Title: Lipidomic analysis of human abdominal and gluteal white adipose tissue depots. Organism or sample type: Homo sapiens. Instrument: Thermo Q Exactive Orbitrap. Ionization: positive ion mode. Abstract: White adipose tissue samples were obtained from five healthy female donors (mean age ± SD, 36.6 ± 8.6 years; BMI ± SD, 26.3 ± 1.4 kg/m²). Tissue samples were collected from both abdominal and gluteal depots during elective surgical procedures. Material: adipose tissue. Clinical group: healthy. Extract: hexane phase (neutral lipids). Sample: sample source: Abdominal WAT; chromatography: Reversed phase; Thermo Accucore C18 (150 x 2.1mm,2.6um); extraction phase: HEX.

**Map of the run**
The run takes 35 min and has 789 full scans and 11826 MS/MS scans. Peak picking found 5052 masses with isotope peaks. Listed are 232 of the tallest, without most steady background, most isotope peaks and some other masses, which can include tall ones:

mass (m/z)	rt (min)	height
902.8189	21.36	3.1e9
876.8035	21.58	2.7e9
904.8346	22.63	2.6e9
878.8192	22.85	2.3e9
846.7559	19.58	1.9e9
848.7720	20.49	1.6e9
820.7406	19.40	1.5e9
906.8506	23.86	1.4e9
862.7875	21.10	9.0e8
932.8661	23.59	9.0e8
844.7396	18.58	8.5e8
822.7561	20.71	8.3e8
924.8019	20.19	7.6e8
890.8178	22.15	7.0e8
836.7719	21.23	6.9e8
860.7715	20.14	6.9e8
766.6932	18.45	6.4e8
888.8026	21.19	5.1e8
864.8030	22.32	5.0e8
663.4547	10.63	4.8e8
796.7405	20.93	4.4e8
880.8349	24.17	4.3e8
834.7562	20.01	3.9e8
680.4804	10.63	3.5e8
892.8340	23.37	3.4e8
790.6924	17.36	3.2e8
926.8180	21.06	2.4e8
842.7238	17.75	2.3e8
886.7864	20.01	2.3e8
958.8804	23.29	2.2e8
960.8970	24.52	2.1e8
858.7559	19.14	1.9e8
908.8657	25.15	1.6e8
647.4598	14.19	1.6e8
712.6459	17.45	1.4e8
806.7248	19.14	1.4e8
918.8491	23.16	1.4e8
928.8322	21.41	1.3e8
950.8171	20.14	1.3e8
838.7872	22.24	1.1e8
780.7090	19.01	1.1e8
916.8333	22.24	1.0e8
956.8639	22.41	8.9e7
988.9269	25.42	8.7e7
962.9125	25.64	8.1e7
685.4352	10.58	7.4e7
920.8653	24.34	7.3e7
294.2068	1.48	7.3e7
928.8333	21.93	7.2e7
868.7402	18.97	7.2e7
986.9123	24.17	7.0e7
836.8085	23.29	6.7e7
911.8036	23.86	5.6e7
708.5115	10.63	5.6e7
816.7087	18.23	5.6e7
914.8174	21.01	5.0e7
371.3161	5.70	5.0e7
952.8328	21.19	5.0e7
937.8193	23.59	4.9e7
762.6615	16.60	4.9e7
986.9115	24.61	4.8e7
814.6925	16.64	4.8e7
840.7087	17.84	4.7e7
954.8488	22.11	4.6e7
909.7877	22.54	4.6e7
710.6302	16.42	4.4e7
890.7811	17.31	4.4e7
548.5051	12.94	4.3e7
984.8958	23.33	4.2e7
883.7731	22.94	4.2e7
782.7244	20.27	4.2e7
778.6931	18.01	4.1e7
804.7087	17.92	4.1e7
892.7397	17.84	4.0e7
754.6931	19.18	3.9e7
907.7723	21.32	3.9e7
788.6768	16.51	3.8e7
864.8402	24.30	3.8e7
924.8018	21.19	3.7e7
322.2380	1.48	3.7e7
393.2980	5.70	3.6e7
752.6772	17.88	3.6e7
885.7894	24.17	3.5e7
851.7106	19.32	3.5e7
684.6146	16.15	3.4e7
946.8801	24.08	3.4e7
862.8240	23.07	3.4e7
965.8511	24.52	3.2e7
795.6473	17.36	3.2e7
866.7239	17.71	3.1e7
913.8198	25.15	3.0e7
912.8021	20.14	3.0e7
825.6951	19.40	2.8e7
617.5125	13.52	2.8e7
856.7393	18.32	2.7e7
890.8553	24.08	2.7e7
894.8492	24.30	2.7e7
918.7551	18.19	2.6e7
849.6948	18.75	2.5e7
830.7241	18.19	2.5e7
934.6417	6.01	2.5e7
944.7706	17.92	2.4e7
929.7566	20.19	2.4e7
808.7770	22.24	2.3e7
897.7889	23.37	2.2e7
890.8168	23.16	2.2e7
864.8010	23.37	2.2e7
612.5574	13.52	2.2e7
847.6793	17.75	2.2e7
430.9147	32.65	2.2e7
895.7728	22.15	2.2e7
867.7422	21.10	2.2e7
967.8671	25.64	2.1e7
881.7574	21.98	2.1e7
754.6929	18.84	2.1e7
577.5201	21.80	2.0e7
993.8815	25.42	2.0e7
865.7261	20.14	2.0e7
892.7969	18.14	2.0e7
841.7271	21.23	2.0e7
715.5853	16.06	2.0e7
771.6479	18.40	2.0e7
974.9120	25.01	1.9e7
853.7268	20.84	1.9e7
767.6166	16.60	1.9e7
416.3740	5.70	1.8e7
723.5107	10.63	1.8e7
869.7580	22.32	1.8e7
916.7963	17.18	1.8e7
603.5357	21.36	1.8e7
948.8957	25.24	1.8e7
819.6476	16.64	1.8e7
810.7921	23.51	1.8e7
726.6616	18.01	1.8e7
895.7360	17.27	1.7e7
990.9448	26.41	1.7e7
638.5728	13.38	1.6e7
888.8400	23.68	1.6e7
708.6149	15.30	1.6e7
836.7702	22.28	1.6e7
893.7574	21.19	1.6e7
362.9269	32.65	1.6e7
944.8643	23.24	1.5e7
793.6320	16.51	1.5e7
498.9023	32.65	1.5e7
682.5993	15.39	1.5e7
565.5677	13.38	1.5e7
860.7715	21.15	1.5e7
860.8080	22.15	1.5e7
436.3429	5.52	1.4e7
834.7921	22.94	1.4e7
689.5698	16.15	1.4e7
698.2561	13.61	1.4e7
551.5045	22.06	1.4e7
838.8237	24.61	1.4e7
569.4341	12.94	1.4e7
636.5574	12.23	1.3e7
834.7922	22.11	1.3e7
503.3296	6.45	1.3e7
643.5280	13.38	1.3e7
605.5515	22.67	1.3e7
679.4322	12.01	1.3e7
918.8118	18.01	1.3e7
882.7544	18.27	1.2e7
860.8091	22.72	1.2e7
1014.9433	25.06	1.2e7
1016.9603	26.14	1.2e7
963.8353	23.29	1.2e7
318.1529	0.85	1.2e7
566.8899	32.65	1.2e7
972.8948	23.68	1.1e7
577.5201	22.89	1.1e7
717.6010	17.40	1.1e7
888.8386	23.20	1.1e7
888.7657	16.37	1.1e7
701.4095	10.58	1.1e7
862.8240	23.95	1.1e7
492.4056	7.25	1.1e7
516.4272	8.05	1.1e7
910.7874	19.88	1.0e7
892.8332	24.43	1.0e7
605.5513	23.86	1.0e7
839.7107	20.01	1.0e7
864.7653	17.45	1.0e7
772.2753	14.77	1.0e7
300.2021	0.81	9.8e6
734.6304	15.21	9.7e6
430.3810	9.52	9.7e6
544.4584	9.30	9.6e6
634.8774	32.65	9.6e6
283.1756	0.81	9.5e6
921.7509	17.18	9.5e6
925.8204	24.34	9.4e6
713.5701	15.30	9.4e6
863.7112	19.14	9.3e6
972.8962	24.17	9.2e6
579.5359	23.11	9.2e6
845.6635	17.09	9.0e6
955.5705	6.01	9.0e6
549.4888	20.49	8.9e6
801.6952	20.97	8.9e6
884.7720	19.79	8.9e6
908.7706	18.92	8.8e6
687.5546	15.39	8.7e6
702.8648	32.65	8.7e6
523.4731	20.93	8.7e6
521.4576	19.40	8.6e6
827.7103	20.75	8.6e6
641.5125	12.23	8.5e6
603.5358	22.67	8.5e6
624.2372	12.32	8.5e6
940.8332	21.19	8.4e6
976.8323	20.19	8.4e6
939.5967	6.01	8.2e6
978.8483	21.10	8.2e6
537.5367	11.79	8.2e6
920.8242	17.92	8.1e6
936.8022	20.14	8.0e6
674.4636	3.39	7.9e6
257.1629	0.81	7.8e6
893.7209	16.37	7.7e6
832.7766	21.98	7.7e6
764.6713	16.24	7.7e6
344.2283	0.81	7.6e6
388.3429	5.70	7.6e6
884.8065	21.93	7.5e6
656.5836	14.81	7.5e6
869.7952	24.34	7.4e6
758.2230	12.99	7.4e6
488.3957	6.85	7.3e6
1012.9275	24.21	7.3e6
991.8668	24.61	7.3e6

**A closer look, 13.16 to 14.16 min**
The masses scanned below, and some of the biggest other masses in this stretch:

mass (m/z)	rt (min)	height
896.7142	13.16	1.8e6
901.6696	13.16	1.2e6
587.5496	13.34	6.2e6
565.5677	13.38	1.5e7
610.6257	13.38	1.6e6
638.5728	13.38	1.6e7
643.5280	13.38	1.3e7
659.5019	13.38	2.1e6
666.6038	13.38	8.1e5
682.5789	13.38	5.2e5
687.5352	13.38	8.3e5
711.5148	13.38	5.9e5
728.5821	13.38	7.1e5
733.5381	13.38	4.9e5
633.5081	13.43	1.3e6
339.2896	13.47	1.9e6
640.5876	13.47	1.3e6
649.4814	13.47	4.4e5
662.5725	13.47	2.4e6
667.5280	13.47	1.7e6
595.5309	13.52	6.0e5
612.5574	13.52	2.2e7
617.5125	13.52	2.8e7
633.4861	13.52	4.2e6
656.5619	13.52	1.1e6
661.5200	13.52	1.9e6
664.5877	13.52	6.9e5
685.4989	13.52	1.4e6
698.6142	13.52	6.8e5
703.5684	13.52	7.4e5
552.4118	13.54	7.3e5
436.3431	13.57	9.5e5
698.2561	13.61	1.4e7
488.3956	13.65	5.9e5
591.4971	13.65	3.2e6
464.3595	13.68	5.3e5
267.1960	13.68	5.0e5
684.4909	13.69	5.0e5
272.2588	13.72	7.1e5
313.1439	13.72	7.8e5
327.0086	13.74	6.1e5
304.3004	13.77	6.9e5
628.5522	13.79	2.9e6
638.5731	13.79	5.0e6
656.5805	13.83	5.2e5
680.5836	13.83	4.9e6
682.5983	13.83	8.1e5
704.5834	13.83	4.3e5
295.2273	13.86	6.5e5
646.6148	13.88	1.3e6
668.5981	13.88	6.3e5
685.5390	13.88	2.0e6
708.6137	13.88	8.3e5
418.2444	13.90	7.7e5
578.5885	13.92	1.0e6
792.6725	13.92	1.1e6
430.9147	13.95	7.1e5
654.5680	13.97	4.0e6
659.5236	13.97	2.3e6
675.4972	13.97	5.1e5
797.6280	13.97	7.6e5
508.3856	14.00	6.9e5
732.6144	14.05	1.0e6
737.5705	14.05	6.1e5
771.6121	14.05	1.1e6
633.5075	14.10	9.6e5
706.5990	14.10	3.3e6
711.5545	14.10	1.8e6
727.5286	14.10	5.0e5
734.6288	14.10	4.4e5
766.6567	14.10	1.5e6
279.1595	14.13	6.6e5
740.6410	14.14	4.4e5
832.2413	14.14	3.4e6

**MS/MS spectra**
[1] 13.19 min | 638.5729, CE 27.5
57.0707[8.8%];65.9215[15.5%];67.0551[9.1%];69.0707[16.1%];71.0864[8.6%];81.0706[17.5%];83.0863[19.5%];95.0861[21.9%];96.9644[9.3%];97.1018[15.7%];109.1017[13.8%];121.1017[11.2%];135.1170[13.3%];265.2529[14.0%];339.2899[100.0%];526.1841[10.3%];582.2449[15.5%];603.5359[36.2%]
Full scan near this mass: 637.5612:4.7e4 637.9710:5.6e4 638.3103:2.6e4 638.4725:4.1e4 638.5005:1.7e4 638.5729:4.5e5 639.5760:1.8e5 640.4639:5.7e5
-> Level 3: DG 18:1_18:1 | C39H72O5 | [M+NH4]+.
Peak assignments: m/z 57.0707 C4H9+; m/z 67.0551 C5H7+; m/z 69.0707 C5H9+; m/z 71.0864 C5H11+; m/z 81.0706 C6H9+; m/z 83.0863 C6H11+; m/z 95.0861 C7H11+; m/z 97.1018 C7H13+; m/z 109.1017 C8H13+; m/z 339.2899 C21H39O3+; m/z 603.5359 C39H71O4+ (loss of H2O + NH3)

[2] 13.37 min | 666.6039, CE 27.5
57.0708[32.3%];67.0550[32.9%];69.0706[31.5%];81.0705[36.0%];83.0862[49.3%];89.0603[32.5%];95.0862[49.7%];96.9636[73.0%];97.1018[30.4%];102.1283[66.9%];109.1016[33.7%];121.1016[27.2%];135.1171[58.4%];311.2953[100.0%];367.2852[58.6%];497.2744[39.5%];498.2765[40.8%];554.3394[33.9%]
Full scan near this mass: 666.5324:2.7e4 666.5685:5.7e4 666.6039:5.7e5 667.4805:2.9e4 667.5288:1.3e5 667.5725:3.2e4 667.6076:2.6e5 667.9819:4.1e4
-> Composition C41H80NO5+; not identified further. Estimated probability 0.97.
Peak assignments: m/z 57.0708 C4H9+; m/z 67.0550 C5H7+; m/z 69.0706 C5H9+; m/z 81.0705 C6H9+; m/z 83.0862 C6H11+; m/z 95.0862 C7H11+; m/z 97.1018 C7H13+; m/z 109.1016 C8H13+; m/z 311.2953 C20H39O2+; m/z 367.2852 C22H39O4+

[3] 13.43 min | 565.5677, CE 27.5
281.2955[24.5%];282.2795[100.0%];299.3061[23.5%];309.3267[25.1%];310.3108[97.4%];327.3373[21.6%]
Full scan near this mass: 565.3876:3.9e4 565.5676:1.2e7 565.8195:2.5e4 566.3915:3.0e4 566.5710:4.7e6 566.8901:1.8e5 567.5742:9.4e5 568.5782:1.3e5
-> Likely N-[2-(hexadecanoylamino)ethyl]octadecanamide, CCCCCCCCCCCCCCCCCC(=O)NCCNC(=O)CCCCCCCCCCCCCCC or a close isomer (C36H72N2O2, [M+H]+). Estimated probability 0.73.
Peak assignments: m/z 281.2955 C18H37N2+; m/z 282.2795 C18H36NO+; m/z 299.3061 C18H39N2O+; m/z 310.3108 C20H40NO+

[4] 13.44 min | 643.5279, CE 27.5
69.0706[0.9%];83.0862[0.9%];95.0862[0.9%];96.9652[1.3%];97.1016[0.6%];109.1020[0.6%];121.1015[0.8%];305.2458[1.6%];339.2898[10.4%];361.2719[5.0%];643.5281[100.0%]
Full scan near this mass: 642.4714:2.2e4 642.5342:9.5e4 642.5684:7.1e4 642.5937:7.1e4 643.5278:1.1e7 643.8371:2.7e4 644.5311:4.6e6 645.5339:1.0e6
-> This mass peaks at the same time as that of scan 1, and together they fit one molecule, C39H72O5, as [M+NH4]+ there and [M+Na]+ here. So this ion is probably C39H72NaO5+.
Peak assignments: m/z 69.0706 C5H9+; m/z 83.0862 C6H11+; m/z 95.0862 C7H11+; m/z 97.1016 C7H13+; m/z 109.1020 C8H13+; m/z 305.2458 C18H34NaO2+; m/z 339.2898 C19H40NaO3+; m/z 361.2719 C21H38NaO3+; m/z 643.5281 C39H72NaO5+ precursor

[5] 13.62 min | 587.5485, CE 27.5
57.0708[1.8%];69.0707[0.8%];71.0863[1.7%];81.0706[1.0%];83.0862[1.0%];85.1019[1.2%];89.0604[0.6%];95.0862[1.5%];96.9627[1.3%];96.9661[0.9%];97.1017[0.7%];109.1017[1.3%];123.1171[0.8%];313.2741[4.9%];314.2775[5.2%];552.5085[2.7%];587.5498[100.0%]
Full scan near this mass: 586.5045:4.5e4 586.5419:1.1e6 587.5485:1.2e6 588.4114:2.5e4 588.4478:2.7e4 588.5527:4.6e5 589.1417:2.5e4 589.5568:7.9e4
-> Comes out with scan 3, and the two masses fit one molecule, C36H72N2O2, as [M+H]+ there and [M+Na]+ here. So this ion is probably C36H72N2NaO2+.

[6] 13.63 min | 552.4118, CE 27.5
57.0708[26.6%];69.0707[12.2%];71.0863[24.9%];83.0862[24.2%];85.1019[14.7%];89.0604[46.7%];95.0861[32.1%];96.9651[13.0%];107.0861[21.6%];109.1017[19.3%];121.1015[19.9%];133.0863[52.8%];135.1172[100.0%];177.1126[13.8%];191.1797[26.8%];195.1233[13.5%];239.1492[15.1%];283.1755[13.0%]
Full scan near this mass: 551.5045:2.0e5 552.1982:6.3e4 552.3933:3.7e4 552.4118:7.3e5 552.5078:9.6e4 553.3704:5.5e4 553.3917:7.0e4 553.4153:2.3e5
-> Ion formula probably C28H58NO9+. Estimated probability 0.64.
Peak assignments: m/z 57.0708 C4H9+; m/z 69.0707 C5H9+; m/z 71.0863 C5H11+; m/z 83.0862 C6H11+; m/z 85.1019 C6H13+; m/z 89.0604 C4H9O2+; m/z 95.0861 C7H11+; m/z 107.0861 C8H11+; m/z 109.1017 C8H13+; m/z 133.0863 C6H13O3+; m/z 177.1126 C8H17O4+; m/z 191.1797 C14H23+; m/z 195.1233 C8H19O5+; m/z 239.1492 C10H23O6+; m/z 283.1755 C12H27O7+

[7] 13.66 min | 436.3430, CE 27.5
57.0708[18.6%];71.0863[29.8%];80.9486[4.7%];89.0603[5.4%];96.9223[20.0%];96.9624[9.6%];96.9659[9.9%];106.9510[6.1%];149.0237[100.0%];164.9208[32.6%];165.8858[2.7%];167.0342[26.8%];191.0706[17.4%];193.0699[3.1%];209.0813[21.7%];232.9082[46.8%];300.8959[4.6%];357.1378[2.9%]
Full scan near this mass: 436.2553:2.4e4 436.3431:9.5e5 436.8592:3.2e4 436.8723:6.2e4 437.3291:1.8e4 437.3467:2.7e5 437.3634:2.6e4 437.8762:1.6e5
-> Tentatively Diisononyl phthalate, CC(C)CCCCCCOC(=O)c1ccccc1C(=O)OCCCCCCC(C)C or a related isomer (C26H42O4, [M+NH4]+). Estimated probability 0.67. Likely class: Benzene and substituted derivatives.
Candidates for C26H42O4 [M+NH4]+, with the chance of each: Diisononyl phthalate, CC(C)CCCCCCOC(=O)c1ccccc1C(=O)OCCCCCCC(C)C (27%); 3-O-pentadecyl 1-O-propyl benzene-1,3-dicarboxylate, CCCCCCCCCCCCCCCOC(=O)c1cccc(C(=O)OCCC)c1 (3%); Dinonyl phthalate, CCCCCCCCCOC(=O)c1ccccc1C(=O)OCCCCCCCCC (3%); Octyl decyl phthalate, CCCCCCCCCCOC(=O)c1ccccc1C(=O)OCCCCCCCC (3%); none of these (64%)
Peak assignments: m/z 57.0708 C4H9+; m/z 71.0863 C5H11+; m/z 149.0237 C8H5O3+; m/z 167.0342 C8H7O4+; m/z 191.0706 C11H11O3+; m/z 209.0813 C11H13O4+

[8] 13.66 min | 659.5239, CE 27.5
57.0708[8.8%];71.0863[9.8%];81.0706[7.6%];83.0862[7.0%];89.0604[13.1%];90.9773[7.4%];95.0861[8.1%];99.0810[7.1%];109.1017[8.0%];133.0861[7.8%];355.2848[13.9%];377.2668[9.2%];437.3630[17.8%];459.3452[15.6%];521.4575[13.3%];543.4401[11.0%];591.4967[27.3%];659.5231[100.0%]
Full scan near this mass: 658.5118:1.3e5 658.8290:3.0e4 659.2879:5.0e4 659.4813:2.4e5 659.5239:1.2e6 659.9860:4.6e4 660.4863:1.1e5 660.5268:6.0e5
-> Ion formula probably C39H72NaO6+.
Peak assignments: m/z 57.0708 C4H9+; m/z 71.0863 C5H11+; m/z 81.0706 C6H9+; m/z 83.0862 C6H11+; m/z 95.0861 C7H11+; m/z 99.0810 C6H11O+; m/z 109.1017 C8H13+; m/z 377.2668 C21H38NaO4+; m/z 437.3630 C25H50NaO4+; m/z 459.3452 C27H48NaO4+; m/z 543.4401 C33H60NaO4+; m/z 591.4967 C35H68NaO5+ (loss of C4H4O); m/z 659.5231 C39H72NaO6+ precursor

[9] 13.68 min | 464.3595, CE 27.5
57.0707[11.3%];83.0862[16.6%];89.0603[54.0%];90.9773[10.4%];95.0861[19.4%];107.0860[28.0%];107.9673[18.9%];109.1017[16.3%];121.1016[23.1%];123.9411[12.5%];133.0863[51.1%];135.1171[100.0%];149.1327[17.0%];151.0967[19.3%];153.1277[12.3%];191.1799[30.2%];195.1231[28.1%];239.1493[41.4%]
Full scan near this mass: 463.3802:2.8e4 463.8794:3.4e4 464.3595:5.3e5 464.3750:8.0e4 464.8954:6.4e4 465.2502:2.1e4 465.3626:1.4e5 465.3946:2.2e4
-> Ion formula probably C24H50NO7+. The call may need more than this one scan. Estimated probability 0.81.
Candidates for C24H46O7 [M+NH4]+, with the chance of each: Tetraethylene glycol di(2-ethylhexanoate), CCCCC(CC)C(=O)OCCOCCOCCOCCOC(=O)C(CC)CCCC (48%); 2-[2-[2-(2-octanoyloxyethoxy)ethoxy]ethoxy]ethyl octanoate, CCCCCCCC(=O)OCCOCCOCCOCCOC(=O)CCCCCCC (3%); none of these (49%)
Peak assignments: m/z 57.0707 C4H9+; m/z 83.0862 C6H11+; m/z 95.0861 C7H11+; m/z 107.0860 C8H11+; m/z 109.1017 C8H13+; m/z 151.0967 C6H15O4+; m/z 153.1277 C10H17O+; m/z 191.1799 C14H23+; m/z 195.1231 C8H19O5+; m/z 239.1493 C10H23O6+

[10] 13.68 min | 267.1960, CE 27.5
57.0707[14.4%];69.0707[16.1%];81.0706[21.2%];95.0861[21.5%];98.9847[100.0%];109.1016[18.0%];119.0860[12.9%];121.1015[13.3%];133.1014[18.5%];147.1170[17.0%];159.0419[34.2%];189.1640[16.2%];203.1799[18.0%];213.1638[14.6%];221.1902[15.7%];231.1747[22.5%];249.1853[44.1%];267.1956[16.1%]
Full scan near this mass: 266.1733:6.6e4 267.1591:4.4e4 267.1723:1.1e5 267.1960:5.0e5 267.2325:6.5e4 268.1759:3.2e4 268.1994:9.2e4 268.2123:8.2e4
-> Composition C16H27O3+; not identified further. Estimated probability 0.96.
Peak assignments: m/z 57.0707 C4H9+; m/z 69.0707 C5H9+; m/z 81.0706 C6H9+; m/z 95.0861 C7H11+; m/z 109.1016 C8H13+; m/z 119.0860 C9H11+; m/z 133.1014 C10H13+; m/z 147.1170 C11H15+; m/z 189.1640 C14H21+ (loss of C2H6O3); m/z 203.1799 C15H23+ (loss of CH2O2 + H2O); m/z 221.1902 C15H25O+ (loss of CH2O2); m/z 231.1747 C16H23O+ (loss of 2 H2O); m/z 249.1853 C16H25O2+ (loss of H2O); m/z 267.1956 C16H27O3+ precursor

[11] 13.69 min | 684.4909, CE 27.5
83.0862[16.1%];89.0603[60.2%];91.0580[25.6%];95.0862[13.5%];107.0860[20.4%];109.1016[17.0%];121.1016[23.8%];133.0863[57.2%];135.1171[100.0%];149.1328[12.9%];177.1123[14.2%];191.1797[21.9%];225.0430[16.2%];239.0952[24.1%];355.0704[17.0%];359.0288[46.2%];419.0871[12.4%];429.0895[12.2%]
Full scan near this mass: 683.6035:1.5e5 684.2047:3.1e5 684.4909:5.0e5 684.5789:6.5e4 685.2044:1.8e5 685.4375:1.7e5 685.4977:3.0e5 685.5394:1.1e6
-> Ion formula probably C34H70NO12+. The call may need more than this one scan. Estimated probability 0.71.
Peak assignments: m/z 83.0862 C6H11+; m/z 89.0603 C4H9O2+; m/z 95.0862 C7H11+; m/z 107.0860 C8H11+; m/z 109.1016 C8H13+; m/z 133.0863 C6H13O3+; m/z 177.1123 C8H17O4+; m/z 191.1797 C14H23+; m/z 239.0952 C15H13NO2+•

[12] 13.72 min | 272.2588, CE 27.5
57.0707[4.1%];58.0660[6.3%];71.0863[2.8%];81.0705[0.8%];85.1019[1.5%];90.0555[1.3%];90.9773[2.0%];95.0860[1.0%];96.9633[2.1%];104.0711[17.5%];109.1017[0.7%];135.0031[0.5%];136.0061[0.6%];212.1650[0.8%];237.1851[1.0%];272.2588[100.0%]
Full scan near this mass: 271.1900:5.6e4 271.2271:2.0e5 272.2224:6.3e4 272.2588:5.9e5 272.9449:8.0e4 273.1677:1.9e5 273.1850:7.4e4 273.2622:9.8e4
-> Likely 2-(Dodecyldimethylammonio)acetate, CCCCCCCCCCCC[N+](C)(C)CC(=O)[O-] or a close isomer (C16H33NO2, [M+H]+). Estimated probability 0.70. Likely class: Carboxylic acids and derivatives.
Peak assignments: m/z 57.0707 C4H9+; m/z 58.0660 C3H8N+; m/z 71.0863 C5H11+; m/z 81.0705 C6H9+; m/z 85.1019 C6H13+; m/z 90.0555 C3H8NO2+; m/z 95.0860 C7H11+; m/z 104.0711 C4H10NO2+; m/z 109.1017 C8H13+; m/z 272.2588 C16H34NO2+ precursor

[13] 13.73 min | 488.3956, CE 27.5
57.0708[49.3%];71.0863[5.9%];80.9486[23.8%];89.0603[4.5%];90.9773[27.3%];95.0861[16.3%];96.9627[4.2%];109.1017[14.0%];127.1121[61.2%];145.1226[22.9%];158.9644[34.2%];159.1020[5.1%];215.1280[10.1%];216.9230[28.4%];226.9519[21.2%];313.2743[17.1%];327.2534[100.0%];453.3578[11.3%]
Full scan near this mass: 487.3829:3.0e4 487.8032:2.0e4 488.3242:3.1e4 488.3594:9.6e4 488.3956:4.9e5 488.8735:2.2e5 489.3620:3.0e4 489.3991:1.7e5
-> Ion formula probably C27H54NO6+.
Peak assignments: m/z 57.0708 C4H9+; m/z 71.0863 C5H11+; m/z 95.0861 C7H11+; m/z 109.1017 C8H13+; m/z 127.1121 C8H15O+; m/z 145.1226 C8H17O2+; m/z 159.1020 C8H15O3+; m/z 215.1280 C11H19O4+; m/z 313.2743 C19H37O3+; m/z 327.2534 C19H35O4+

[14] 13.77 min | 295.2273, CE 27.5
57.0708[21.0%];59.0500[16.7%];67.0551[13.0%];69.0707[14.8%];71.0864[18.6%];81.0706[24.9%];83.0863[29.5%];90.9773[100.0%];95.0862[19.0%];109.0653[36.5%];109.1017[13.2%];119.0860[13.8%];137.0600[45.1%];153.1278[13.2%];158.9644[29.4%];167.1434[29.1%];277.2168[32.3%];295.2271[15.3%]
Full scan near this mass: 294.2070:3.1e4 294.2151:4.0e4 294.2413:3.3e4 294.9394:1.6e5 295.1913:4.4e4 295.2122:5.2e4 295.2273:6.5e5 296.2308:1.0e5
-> Composition C18H31O3+; not identified further. Estimated probability 0.99.
Peak assignments: m/z 57.0708 C4H9+; m/z 59.0500 C3H7O+; m/z 67.0551 C5H7+; m/z 69.0707 C5H9+; m/z 71.0864 C5H11+; m/z 81.0706 C6H9+; m/z 83.0863 C6H11+; m/z 95.0862 C7H11+; m/z 109.0653 C7H9O+; m/z 109.1017 C8H13+; m/z 119.0860 C9H11+; m/z 137.0600 C8H9O2+; m/z 153.1278 C10H17O+; m/z 167.1434 C11H19O+; m/z 277.2168 C18H29O2+ (loss of H2O); m/z 295.2271 C18H31O3+ precursor

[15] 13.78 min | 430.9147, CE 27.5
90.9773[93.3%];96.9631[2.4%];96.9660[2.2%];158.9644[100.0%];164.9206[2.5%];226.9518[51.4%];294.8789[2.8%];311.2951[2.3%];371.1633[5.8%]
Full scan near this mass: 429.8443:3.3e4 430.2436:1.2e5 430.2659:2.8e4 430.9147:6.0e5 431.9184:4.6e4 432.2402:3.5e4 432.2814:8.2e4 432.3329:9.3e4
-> Reads as salt cluster ion. Estimated probability 0.84.

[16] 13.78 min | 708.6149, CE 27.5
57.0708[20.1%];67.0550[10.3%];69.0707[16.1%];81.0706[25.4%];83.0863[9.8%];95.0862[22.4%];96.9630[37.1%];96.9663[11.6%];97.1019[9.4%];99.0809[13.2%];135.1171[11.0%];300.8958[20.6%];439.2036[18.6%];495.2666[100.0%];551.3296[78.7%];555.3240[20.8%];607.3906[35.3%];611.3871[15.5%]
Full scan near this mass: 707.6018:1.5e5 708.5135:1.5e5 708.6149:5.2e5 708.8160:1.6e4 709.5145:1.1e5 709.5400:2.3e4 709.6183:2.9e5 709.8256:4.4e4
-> Ion formula probably C43H82NO6+. Much of the strong signal is not assigned to this ion.

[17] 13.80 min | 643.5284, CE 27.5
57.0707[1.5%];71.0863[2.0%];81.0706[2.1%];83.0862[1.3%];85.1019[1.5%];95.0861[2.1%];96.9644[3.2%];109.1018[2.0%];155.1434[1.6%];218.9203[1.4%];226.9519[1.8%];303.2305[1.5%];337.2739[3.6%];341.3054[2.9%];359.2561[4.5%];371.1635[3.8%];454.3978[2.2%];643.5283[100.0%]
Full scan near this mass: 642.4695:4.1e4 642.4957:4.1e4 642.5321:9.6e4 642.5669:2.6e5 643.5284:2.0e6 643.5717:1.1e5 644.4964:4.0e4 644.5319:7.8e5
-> This mass peaks at the same time as that of scan 1, and together they fit one molecule, C39H72O5, as [M+NH4]+ there and [M+Na]+ here. The ion is then C39H72NaO5+.
Peak assignments: m/z 57.0707 C4H9+; m/z 71.0863 C5H11+; m/z 81.0706 C6H9+; m/z 83.0862 C6H11+; m/z 85.1019 C6H13+; m/z 95.0861 C7H11+; m/z 109.1018 C8H13+; m/z 155.1434 C10H19O+; m/z 303.2305 C18H32NaO2+; m/z 337.2739 C19H38NaO3+; m/z 359.2561 C21H36NaO3+; m/z 643.5283 C39H72NaO5+ precursor

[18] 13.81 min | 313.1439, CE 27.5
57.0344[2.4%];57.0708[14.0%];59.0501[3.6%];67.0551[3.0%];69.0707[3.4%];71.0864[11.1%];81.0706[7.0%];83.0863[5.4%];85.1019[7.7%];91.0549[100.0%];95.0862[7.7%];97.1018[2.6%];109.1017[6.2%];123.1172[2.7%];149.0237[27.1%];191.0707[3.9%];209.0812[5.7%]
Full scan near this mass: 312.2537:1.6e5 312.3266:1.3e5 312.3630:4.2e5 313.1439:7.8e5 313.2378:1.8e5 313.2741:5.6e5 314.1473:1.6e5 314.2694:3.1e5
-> Likely Benzyl butyl phthalate, CCCCOC(=O)c1ccccc1C(=O)OCc1ccccc1 or a close isomer (C19H20O4, [M+H]+). Estimated probability 0.89. Likely class: Benzene and substituted derivatives. The spectrum may be mixed.
Peak assignments: m/z 57.0708 C4H9+; m/z 71.0864 C5H11+; m/z 81.0706 C6H9+; m/z 83.0863 C6H11+; m/z 85.1019 C6H13+; m/z 91.0549 C7H7+; m/z 95.0862 C7H11+; m/z 109.1017 C8H13+; m/z 149.0237 C8H5O3+; m/z 209.0812 C11H13O4+

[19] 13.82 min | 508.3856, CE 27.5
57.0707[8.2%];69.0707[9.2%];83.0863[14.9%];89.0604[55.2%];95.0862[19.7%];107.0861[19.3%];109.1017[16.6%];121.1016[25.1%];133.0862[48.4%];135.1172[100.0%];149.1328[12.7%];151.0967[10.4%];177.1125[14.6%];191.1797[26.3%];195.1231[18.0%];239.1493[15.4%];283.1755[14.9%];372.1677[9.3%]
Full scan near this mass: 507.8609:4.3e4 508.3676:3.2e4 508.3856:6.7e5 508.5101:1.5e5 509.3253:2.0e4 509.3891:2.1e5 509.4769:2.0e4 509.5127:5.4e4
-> Likely formula C26H50O8 ([M+NH4]+, ion C26H54NO8+). Estimated probability 0.77.
Peak assignments: m/z 57.0707 C4H9+; m/z 69.0707 C5H9+; m/z 83.0863 C6H11+; m/z 89.0604 C4H9O2+; m/z 95.0862 C7H11+; m/z 107.0861 C8H11+; m/z 109.1017 C8H13+; m/z 133.0862 C6H13O3+; m/z 151.0967 C6H15O4+; m/z 177.1125 C8H17O4+; m/z 191.1797 C14H23+; m/z 195.1231 C8H19O5+; m/z 239.1493 C10H23O6+; m/z 283.1755 C12H27O7+

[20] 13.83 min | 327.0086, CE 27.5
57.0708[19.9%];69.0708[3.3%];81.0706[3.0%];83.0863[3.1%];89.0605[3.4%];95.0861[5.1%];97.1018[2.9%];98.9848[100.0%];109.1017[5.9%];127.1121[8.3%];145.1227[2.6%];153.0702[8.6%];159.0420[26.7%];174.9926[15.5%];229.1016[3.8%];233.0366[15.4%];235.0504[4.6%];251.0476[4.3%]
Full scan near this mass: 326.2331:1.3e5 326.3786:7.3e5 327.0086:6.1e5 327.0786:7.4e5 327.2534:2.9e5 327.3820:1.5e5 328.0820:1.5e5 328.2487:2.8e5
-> Ion formula probably C9H19Cl3O4P+. Estimated probability 0.88. Likely class: Organic phosphoric acids and derivatives. The spectrum may be mixed.
Peak assignments: m/z 57.0708 C4H9+; m/z 95.0861 C7H11+; m/z 109.1017 C8H13+; m/z 127.1121 C8H15O+

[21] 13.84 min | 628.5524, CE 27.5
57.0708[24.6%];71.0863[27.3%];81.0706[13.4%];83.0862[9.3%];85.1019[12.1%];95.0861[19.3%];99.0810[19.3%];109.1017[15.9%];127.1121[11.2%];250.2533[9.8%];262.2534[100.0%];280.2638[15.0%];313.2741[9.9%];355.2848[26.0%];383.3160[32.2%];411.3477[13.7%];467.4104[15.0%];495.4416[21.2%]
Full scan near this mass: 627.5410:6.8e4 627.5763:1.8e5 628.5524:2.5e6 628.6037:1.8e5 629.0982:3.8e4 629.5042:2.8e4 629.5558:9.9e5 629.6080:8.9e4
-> Composition C37H74NO6+; not identified further. Estimated probability 0.92. Likely class: Glycerolipids.
Peak assignments: m/z 57.0708 C4H9+; m/z 71.0863 C5H11+; m/z 81.0706 C6H9+; m/z 83.0862 C6H11+; m/z 85.1019 C6H13+; m/z 95.0861 C7H11+; m/z 99.0810 C6H11O+; m/z 109.1017 C8H13+; m/z 127.1121 C8H15O+; m/z 250.2533 C17H32N+; m/z 262.2534 C18H32N+; m/z 355.2848 C21H39O4+; m/z 383.3160 C23H43O4+; m/z 411.3477 C25H47O4+; m/z 467.4104 C29H55O4+; m/z 495.4416 C31H59O4+

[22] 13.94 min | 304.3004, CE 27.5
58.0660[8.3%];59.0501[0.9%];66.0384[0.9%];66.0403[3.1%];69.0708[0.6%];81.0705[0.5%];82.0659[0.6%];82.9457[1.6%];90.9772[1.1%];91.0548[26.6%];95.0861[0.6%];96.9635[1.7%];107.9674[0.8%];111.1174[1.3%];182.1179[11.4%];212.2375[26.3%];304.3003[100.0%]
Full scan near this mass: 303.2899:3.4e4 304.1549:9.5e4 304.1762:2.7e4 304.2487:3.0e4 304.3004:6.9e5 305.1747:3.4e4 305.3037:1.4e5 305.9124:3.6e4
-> [M]+ of C21H38N: Benzododecinium, CCCCCCCCCCCC[N+](C)(C)Cc1ccccc1, or an isomer much like it. Estimated probability 0.99. Likely class: Benzene and substituted derivatives.
Peak assignments: m/z 58.0660 C3H8N+; m/z 91.0548 C7H7+; m/z 111.1174 C8H15+; m/z 212.2375 C14H30N+ (loss of C7H8); m/z 304.3003 C21H38N+ precursor

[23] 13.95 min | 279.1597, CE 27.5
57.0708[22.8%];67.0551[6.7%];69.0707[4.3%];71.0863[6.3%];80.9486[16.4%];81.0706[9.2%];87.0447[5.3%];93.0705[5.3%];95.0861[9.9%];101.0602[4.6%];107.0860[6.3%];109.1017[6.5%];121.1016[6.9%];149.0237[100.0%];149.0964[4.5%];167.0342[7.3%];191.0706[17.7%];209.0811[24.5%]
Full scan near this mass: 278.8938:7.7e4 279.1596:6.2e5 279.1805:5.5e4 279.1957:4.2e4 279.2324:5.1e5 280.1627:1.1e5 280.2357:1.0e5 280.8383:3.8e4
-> Likely formula C16H22O4 ([M+H]+, ion C16H23O4+). Estimated probability 0.96. Likely class: Benzene and substituted derivatives.
Candidates for C16H22O4 [M+H]+, with the chance of each: 2-O-pentan-2-yl 1-O-propyl benzene-1,2-dicarboxylate, CCCOC(=O)c1ccccc1C(=O)OC(C)CCC (6%); Dibutyl phthalate, CCCCOC(=O)c1ccccc1C(=O)OCCCC (4%); Diisobutyl phthalate, CC(C)COC(=O)c1ccccc1C(=O)OCC(C)C (3%); none of these (87%)
Peak assignments: m/z 57.0708 C4H9+; m/z 67.0551 C5H7+; m/z 69.0707 C5H9+; m/z 71.0863 C5H11+; m/z 81.0706 C6H9+; m/z 87.0447 C4H7O2+; m/z 93.0705 C7H9+; m/z 95.0861 C7H11+; m/z 101.0602 C5H9O2+; m/z 107.0860 C8H11+; m/z 109.1017 C8H13+; m/z 149.0237 C8H5O3+; m/z 149.0964 C10H13O+; m/z 167.0342 C8H7O4+; m/z 191.0706 C11H11O3+ (loss of C5H12O); m/z 209.0811 C11H13O4+ (loss of C5H10)

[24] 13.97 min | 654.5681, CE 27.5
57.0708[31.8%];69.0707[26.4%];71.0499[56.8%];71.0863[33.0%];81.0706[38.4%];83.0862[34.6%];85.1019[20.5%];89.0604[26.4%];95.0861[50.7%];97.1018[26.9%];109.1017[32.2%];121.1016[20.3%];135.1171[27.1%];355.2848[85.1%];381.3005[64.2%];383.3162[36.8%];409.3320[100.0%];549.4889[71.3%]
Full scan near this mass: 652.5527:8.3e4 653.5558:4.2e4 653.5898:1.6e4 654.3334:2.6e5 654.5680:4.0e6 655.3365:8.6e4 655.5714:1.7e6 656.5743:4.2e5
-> This mass peaks at the same time as that of scan 8, and together they fit one molecule, C39H72O6, as [M+Na]+ there and [M+NH4]+ here. Level 3: TG 36:1 | C39H72O6 | [M+NH4]+. Sum composition; the individual chains are not resolved.
Peak assignments: m/z 57.0708 C4H9+; m/z 69.0707 C5H9+; m/z 71.0499 C4H7O+; m/z 71.0863 C5H11+; m/z 81.0706 C6H9+; m/z 83.0862 C6H11+; m/z 85.1019 C6H13+; m/z 95.0861 C7H11+; m/z 97.1018 C7H13+; m/z 109.1017 C8H13+; m/z 355.2848 C21H39O4+; m/z 381.3005 C23H41O4+; m/z 383.3162 C23H43O4+; m/z 409.3320 C25H45O4+; m/z 549.4889 C35H65O4+

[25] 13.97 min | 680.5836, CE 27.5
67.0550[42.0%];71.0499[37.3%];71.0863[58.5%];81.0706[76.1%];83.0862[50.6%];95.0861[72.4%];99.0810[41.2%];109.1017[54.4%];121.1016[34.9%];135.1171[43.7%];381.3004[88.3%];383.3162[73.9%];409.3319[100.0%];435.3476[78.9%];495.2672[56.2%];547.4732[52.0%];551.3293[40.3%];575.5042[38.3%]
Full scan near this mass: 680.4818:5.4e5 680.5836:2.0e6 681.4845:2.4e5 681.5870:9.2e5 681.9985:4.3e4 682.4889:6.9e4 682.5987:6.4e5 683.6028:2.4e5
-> Lipid: TG 38:2 (C41H74O6, [M+NH4]+). Only the total of carbons and double bonds is known.
Peak assignments: m/z 67.0550 C5H7+; m/z 71.0499 C4H7O+; m/z 71.0863 C5H11+; m/z 81.0706 C6H9+; m/z 83.0862 C6H11+; m/z 95.0861 C7H11+; m/z 99.0810 C6H11O+; m/z 109.1017 C8H13+; m/z 381.3004 C23H41O4+; m/z 383.3162 C23H43O4+; m/z 409.3319 C25H45O4+; m/z 435.3476 C27H47O4+; m/z 547.4732 C35H63O4+; m/z 575.5042 C37H67O4+

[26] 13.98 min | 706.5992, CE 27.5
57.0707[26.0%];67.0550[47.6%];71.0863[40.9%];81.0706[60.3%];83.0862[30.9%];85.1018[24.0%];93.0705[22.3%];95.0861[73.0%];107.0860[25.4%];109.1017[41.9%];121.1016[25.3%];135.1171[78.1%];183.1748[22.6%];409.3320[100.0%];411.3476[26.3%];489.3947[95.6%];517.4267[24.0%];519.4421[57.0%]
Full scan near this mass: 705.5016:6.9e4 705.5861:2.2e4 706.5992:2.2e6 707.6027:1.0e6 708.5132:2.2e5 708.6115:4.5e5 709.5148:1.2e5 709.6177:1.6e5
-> [M+NH4]+ of TG 40:3, C43H76O6 (rule-based lipid annotation).
Peak assignments: m/z 57.0707 C4H9+; m/z 67.0550 C5H7+; m/z 71.0863 C5H11+; m/z 81.0706 C6H9+; m/z 83.0862 C6H11+; m/z 85.1018 C6H13+; m/z 93.0705 C7H9+; m/z 95.0861 C7H11+; m/z 107.0860 C8H11+; m/z 109.1017 C8H13+; m/z 183.1748 C12H23O+; m/z 409.3320 C25H45O4+; m/z 411.3476 C25H47O4+; m/z 489.3947 C31H53O4+; m/z 517.4267 C33H57O4+; m/z 519.4421 C33H59O4+

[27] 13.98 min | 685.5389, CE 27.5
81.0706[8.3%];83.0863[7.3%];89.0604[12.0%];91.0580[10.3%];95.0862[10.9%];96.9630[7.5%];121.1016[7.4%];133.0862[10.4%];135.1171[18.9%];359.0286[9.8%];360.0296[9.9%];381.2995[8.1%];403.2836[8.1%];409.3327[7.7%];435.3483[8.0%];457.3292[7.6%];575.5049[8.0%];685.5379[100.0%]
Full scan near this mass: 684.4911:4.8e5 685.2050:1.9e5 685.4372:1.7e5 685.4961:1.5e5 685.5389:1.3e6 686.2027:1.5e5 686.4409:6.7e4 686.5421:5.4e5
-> Appears at about the same time as scan 25, and the two masses fit one molecule, C41H74O6, as [M+NH4]+ there and [M+Na]+ here. The ion is then C41H74NaO6+.
Peak assignments: m/z 81.0706 C6H9+; m/z 83.0863 C6H11+; m/z 95.0862 C7H11+; m/z 381.2995 C21H42NaO4+; m/z 403.2836 C23H40NaO4+; m/z 409.3327 C25H45O4+; m/z 685.5379 C41H74NaO6+ precursor

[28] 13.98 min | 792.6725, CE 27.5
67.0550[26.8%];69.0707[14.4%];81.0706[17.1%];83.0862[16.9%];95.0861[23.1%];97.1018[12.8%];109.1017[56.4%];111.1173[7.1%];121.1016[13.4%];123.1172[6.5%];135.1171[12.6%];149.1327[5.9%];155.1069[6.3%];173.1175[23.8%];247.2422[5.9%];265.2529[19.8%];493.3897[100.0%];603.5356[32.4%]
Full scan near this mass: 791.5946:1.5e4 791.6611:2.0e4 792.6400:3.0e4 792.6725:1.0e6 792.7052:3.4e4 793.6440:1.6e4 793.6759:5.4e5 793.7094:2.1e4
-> Ion formula probably C48H90NO7+.
Peak assignments: m/z 67.0550 C5H7+; m/z 69.0707 C5H9+; m/z 81.0706 C6H9+; m/z 83.0862 C6H11+; m/z 95.0861 C7H11+; m/z 97.1018 C7H13+; m/z 109.1017 C8H13+; m/z 111.1173 C8H15+; m/z 155.1069 C9H15O2+; m/z 173.1175 C9H17O3+; m/z 493.3897 C30H53O5+; m/z 603.5356 C39H71O4+

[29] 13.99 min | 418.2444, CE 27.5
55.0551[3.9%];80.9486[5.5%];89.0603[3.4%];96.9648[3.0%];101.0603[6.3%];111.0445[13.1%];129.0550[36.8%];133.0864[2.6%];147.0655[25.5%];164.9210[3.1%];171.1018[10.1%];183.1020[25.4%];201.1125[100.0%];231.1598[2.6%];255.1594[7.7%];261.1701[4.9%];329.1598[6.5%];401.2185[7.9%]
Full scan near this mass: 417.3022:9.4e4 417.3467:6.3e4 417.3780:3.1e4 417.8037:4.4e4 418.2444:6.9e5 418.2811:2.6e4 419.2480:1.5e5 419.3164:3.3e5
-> Composition C20H36NO8+; not identified further. Estimated probability 1.00.
Peak assignments: m/z 101.0603 C5H9O2+; m/z 111.0445 C6H7O2+; m/z 129.0550 C6H9O3+; m/z 147.0655 C6H11O4+; m/z 171.1018 C9H15O3+; m/z 183.1020 C10H15O3+; m/z 201.1125 C10H17O4+; m/z 255.1594 C14H23O4+; m/z 261.1701 C13H25O5+; m/z 401.2185 C20H33O8+ (loss of NH3)

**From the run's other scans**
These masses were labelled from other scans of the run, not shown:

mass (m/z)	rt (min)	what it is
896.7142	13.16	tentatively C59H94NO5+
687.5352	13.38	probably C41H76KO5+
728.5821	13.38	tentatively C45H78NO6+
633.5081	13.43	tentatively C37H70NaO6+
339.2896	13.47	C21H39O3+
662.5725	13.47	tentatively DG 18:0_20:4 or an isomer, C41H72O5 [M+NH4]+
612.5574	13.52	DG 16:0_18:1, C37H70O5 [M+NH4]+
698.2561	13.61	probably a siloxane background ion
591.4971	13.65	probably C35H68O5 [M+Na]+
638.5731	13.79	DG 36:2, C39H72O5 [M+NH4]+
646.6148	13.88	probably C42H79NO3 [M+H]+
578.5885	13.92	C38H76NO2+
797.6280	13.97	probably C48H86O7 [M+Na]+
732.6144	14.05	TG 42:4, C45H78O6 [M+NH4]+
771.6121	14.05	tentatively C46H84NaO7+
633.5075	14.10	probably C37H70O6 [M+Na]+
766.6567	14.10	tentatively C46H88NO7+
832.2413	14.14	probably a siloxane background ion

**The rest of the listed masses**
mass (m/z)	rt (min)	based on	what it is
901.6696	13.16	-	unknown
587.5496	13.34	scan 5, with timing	probably [M+Na]+ of the molecule that gives 565.5677 (likely N-[2-(hexadecanoylamino)ethyl]octadecanamide or an isomer), usually a lab contaminant
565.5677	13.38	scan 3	likely N-[2-(hexadecanoylamino)ethyl]octadecanamide or an isomer, C36H72N2O2 [M+H]+, usually a lab contaminant
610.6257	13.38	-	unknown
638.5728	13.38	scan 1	DG 18:1_18:1, C39H72O5 [M+NH4]+
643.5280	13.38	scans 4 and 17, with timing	probably [M+Na]+ of the molecule that gives 638.5728 (DG 18:1_18:1)
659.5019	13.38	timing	probably [M+K]+ of the molecule that gives 638.5728 (DG 18:1_18:1)
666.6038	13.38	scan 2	C41H80NO5+
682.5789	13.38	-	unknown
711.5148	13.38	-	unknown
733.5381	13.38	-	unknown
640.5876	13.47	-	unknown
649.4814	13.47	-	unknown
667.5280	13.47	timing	probably [M+Na]+ of the molecule that gives 662.5725 (tentatively DG 18:0_20:4 or an isomer)
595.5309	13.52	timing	probably [M+H]+ of the molecule that gives 612.5574 (DG 16:0_18:1)
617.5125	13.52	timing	probably [M+Na]+ of the molecule that gives 612.5574 (DG 16:0_18:1)
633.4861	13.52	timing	probably [M+K]+ of the molecule that gives 612.5574 (DG 16:0_18:1)
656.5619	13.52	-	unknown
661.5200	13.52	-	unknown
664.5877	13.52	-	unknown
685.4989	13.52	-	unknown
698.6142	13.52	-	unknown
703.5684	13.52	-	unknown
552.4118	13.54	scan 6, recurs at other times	tentatively C28H58NO9+ (perhaps background, or a peak's tail)
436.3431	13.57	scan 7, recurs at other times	tentatively Diisononyl phthalate or an isomer, C26H42O4 [M+NH4]+, usually a lab contaminant (perhaps background, or a peak's tail)
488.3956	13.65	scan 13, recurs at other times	tentatively C27H54NO6+ (perhaps background, or a peak's tail)
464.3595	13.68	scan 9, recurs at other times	tentatively C24H50NO7+ (perhaps background, or a peak's tail)
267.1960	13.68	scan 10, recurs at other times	C16H27O3+ (perhaps background, or a peak's tail)
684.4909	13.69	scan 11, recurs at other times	tentatively C34H70NO12+ (perhaps background, or a peak's tail)
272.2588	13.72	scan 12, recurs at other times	likely 2-(Dodecyldimethylammonio)acetate or an isomer, C16H33NO2 [M+H]+, usually a lab contaminant (perhaps background, or a peak's tail)
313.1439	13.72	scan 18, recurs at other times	likely Benzyl butyl phthalate or an isomer, C19H20O4 [M+H]+ (the spectrum may be mixed), usually a lab contaminant (perhaps background, or a peak's tail)
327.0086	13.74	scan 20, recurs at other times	tentatively C9H19Cl3O4P+ (the spectrum may be mixed) (perhaps background, or a peak's tail)
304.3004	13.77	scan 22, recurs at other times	Benzododecinium or an isomer, C21H38N [M]+, usually a lab contaminant (perhaps background, or a peak's tail)
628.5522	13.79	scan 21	C37H74NO6+
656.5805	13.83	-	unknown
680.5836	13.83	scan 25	TG 38:2, C41H74O6 [M+NH4]+
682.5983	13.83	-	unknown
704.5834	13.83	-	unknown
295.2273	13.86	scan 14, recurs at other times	C18H31O3+ (perhaps background, or a peak's tail)
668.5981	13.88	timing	probably [M+Na]+ of the molecule that gives 646.6148 (C42H79NO3)
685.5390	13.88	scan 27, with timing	probably [M+Na]+ of the molecule that gives 680.5836 (TG 38:2)
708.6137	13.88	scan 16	tentatively C43H82NO6+ (the spectrum may be mixed)
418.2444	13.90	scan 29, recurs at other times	C20H36NO8+ (perhaps background, or a peak's tail)
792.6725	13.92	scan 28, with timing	probably [M+NH4]+ of the molecule that gives 797.6280 (C48H86O7)
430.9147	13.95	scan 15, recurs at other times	probably a salt cluster ion (perhaps background, or a peak's tail)
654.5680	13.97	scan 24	TG 36:1, C39H72O6 [M+NH4]+
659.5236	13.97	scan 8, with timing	probably [M+Na]+ of the molecule that gives 654.5680 (TG 36:1)
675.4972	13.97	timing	probably [M+K]+ of the molecule that gives 654.5680 (TG 36:1)
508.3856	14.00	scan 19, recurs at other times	probably C26H50O8 [M+NH4]+ (perhaps background, or a peak's tail)
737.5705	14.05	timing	probably [M+Na]+ of the molecule that gives 732.6144 (TG 42:4)
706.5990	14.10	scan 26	TG 40:3, C43H76O6 [M+NH4]+
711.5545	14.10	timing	probably [M+Na]+ of the molecule that gives 706.5990 (TG 40:3)
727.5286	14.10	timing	probably [M+K]+ of the molecule that gives 706.5990 (TG 40:3)
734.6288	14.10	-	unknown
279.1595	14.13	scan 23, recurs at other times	probably C16H22O4 [M+H]+ (perhaps background, or a peak's tail)
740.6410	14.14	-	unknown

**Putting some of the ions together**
- At 13.38 min, 3 masses probably come from one molecule, DG 18:1_18:1 (C39H72O5): 638.5728 [M+NH4]+, 643.5280 [M+Na]+ and 659.5019 [M+K]+.
- At 13.38 min, 2 masses probably come from one molecule, likely N-[2-(hexadecanoylamino)ethyl]octadecanamide or an isomer (C36H72N2O2), usually a lab contaminant: 565.5677 [M+H]+ and 587.5496 [M+Na]+.
- At 13.47 min, 2 masses probably come from one molecule, tentatively DG 18:0_20:4 or an isomer (C41H72O5): 662.5725 [M+NH4]+ and 667.5280 [M+Na]+.
- At 13.52 min, 4 masses probably come from one molecule, DG 16:0_18:1 (C37H70O5): 612.5574 [M+NH4]+, 595.5309 [M+H]+, 617.5125 [M+Na]+ and 633.4861 [M+K]+.
- At 13.83 min, 2 masses probably come from one molecule, TG 38:2 (C41H74O6): 680.5836 [M+NH4]+ and 685.5390 [M+Na]+.
- At 13.88 min, 2 masses probably come from one molecule, C42H79NO3: 646.6148 [M+H]+ and 668.5981 [M+Na]+.
- At 13.97 min, 3 masses probably come from one molecule, TG 36:1 (C39H72O6): 654.5680 [M+NH4]+, 659.5236 [M+Na]+ and 675.4972 [M+K]+.
- At 13.97 min, 2 masses probably come from one molecule, C48H86O7: 797.6280 [M+Na]+ and 792.6725 [M+NH4]+.
- At 14.05 min, 2 masses probably come from one molecule, TG 42:4 (C45H78O6): 732.6144 [M+NH4]+ and 737.5705 [M+Na]+.
- At 14.10 min, 3 masses probably come from one molecule, TG 40:3 (C43H76O6): 706.5990 [M+NH4]+, 711.5545 [M+Na]+ and 727.5286 [M+K]+.